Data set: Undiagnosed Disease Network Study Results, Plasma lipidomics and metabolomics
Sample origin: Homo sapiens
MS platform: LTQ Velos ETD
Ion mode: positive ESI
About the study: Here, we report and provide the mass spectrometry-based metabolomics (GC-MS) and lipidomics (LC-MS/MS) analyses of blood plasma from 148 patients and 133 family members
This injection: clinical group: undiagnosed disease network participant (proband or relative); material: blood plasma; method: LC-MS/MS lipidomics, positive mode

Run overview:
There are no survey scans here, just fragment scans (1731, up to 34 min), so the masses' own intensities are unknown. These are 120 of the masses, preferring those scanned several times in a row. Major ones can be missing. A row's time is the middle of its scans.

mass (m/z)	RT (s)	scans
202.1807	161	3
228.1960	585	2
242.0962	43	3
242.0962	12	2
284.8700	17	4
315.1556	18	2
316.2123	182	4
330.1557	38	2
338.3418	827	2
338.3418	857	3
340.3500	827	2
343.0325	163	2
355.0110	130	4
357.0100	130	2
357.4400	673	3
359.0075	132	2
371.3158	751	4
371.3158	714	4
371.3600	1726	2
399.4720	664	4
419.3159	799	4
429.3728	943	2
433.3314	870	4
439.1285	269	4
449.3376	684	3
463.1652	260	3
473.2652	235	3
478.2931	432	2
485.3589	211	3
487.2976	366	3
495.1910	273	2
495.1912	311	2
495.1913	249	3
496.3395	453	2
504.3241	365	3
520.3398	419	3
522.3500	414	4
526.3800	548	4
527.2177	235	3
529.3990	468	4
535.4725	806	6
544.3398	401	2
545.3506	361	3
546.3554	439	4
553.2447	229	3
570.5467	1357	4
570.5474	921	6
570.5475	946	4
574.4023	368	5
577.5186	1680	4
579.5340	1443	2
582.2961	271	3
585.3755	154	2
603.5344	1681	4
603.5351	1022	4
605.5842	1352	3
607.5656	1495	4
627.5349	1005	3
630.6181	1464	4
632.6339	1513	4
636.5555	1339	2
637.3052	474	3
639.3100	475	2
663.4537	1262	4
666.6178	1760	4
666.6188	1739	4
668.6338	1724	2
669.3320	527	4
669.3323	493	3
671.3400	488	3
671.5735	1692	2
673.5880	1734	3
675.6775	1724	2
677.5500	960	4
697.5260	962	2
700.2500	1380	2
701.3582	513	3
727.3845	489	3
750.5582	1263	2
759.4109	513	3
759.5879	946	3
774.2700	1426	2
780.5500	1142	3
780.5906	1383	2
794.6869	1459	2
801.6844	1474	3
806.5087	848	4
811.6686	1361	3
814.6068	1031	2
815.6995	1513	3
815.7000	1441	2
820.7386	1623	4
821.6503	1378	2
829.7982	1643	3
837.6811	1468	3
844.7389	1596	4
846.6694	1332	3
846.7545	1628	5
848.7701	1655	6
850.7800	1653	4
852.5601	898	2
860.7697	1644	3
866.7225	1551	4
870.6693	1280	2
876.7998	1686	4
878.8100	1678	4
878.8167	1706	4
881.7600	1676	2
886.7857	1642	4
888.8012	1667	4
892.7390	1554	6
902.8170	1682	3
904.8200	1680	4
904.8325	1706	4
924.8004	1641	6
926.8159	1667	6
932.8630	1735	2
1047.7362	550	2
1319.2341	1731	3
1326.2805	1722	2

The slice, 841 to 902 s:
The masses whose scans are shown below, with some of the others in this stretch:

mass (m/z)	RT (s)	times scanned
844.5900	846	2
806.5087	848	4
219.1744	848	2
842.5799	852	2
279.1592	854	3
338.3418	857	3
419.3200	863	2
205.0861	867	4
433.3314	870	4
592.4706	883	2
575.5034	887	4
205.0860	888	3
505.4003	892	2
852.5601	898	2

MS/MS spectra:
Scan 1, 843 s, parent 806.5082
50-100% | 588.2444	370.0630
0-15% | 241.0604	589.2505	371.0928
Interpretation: Ion formula probably C48H69N3NaO6+. A better scan would help confirm this. Much of the strong signal is not assigned to this ion.

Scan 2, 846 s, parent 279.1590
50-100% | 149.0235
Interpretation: Tentatively Dibutyl phthalate, CCCCOC(=O)c1ccccc1C(=O)OCCCC or a related isomer (C16H22O4, [M+H]+). Likely class: Benzene and substituted derivatives.
Peak assignments:
149.0235: C8H5O3+

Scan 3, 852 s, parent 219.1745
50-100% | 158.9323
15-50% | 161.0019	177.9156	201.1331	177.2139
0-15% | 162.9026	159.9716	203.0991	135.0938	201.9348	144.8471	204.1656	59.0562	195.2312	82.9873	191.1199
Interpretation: Ion formula probably C15H23O+. A better scan would help confirm this. Much of the strong signal is not assigned to this ion.

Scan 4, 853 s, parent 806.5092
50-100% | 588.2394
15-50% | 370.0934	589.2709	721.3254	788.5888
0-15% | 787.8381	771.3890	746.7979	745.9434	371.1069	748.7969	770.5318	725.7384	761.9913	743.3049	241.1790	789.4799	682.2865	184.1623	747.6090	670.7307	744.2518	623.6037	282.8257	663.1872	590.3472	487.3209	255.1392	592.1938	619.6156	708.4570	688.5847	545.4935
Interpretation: Ion formula probably C48H69N3NaO6+. A better scan would help confirm this. Much of the strong signal is not assigned to this ion.

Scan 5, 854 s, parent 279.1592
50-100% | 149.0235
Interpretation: Likely formula C16H22O4 ([M+H]+, ion C16H23O4+). Likely class: Benzene and substituted derivatives.
Structure candidates for C16H22O4 [M+H]+, most likely first:
Dibutyl phthalate, CCCCOC(=O)c1ccccc1C(=O)OCCCC, p=0.27
Diisobutyl phthalate, CC(C)COC(=O)c1ccccc1C(=O)OCC(C)C, p=0.08
Octyl hydrogen phthalate, CCCCCCCCOC(=O)c1ccccc1C(=O)O, p=0.07
other, p=0.58
Peak assignments:
149.0235: C8H5O3+

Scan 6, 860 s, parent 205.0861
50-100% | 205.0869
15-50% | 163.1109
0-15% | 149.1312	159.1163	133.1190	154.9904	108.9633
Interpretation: Ion formula probably C12H13O3+. A better scan would help confirm this.

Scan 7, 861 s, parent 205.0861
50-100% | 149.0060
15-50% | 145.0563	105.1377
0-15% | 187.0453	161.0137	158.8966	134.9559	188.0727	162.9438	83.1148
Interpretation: Ion formula probably C12H13O3+. A better scan would help confirm this. Much of the strong signal is not assigned to this ion.

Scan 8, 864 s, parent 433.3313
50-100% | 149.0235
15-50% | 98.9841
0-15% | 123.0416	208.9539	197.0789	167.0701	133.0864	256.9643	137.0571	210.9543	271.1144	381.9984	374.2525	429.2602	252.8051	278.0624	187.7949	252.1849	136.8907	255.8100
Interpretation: Ion formula probably C27H45O4+.
Structure candidates for C27H44O4 [M+H]+, most likely first:
2-O-decyl 1-O-nonyl benzene-1,2-dicarboxylate, CCCCCCCCCCOC(=O)c1ccccc1C(=O)OCCCCCCCCC, p=0.16
other, p=0.84
Peak assignments:
167.0701: C9H11O3+
149.0235: C8H5O3+

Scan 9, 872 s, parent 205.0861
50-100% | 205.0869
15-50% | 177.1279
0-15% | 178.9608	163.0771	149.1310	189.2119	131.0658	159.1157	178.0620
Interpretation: Ion formula probably C12H13O3+. A better scan would help confirm this.

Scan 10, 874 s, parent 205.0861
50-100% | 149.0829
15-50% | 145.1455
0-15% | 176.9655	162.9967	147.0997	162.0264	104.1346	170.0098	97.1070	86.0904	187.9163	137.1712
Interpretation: Ion formula probably C12H13O3+. A better scan would help confirm this. Much of the strong signal is not assigned to this ion.

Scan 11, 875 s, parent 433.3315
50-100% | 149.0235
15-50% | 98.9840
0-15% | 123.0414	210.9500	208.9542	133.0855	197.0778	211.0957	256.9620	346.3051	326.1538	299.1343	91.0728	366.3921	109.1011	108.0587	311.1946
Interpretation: Ion formula probably C27H45O4+.
Structure candidates for C27H44O4 [M+H]+, most likely first:
2-O-decyl 1-O-nonyl benzene-1,2-dicarboxylate, CCCCCCCCCCOC(=O)c1ccccc1C(=O)OCCCCCCCCC, p=0.16
other, p=0.84
Peak assignments:
211.0957: C11H15O4+
149.0235: C8H5O3+

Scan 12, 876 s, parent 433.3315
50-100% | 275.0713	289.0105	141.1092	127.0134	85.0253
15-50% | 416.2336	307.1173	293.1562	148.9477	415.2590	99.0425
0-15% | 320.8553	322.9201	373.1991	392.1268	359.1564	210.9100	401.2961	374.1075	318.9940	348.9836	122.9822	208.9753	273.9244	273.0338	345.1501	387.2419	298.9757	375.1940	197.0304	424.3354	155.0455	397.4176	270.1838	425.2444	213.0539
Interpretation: Ion formula probably C27H45O4+. A better scan would help confirm this. Much of the strong signal is not assigned to this ion.

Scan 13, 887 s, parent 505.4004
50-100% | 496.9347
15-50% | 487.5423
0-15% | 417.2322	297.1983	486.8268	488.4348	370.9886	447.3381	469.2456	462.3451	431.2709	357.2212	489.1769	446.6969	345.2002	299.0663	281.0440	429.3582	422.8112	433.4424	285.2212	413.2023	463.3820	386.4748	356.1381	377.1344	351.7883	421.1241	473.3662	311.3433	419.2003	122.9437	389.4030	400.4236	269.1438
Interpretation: Ion formula probably C30H53N2O4+. A better scan would help confirm this. Much of the strong signal is not assigned to this ion.

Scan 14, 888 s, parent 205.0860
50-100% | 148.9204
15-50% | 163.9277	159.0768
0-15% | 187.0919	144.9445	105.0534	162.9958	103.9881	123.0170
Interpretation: Ion formula probably C12H13O3+. A better scan would help confirm this. Much of the strong signal is not assigned to this ion.

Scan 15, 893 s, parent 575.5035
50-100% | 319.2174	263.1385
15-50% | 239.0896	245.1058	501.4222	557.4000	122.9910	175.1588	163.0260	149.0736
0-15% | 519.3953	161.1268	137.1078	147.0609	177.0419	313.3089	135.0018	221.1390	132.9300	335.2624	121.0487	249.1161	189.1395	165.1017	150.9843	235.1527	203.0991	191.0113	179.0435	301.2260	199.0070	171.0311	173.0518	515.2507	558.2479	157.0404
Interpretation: The ion is C37H67O4+. A better scan would help confirm this. Much of the strong signal is not assigned to this ion.

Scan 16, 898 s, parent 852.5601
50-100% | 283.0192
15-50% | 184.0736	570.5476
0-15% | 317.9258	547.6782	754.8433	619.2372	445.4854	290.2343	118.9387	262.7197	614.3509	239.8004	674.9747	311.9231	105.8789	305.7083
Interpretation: Ion formula probably C43H83NO13P+. This ion alone may not settle the call.

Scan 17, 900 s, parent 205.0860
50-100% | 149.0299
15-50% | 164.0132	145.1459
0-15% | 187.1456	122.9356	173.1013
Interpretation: Ion formula probably C12H13O3+. A better scan would help confirm this. Much of the strong signal is not assigned to this ion.

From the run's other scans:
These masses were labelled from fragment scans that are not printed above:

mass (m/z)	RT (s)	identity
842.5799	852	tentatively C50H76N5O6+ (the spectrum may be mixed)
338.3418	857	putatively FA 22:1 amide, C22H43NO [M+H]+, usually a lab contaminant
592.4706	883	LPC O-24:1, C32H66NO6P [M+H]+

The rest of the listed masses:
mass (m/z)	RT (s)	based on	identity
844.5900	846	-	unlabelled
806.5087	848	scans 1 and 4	tentatively C48H69N3NaO6+ (the spectrum may be mixed)
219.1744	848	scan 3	tentatively C15H23O+ (the spectrum may be mixed)
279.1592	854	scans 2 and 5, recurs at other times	tentatively Dibutyl phthalate or an isomer, C16H22O4 [M+H]+, usually a lab contaminant (perhaps background, or a peak's tail)
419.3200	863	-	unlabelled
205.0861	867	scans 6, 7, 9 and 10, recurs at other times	tentatively C12H13O3+ (perhaps background, or a peak's tail)
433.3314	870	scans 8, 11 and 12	tentatively C27H45O4+
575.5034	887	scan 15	probably C37H67O4+ (the spectrum may be mixed)
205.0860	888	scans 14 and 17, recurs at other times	tentatively C12H13O3+ (the spectrum may be mixed) (perhaps background, or a peak's tail)
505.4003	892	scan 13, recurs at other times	tentatively C30H53N2O4+ (the spectrum may be mixed) (perhaps background, or a peak's tail)
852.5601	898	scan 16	tentatively C43H83NO13P+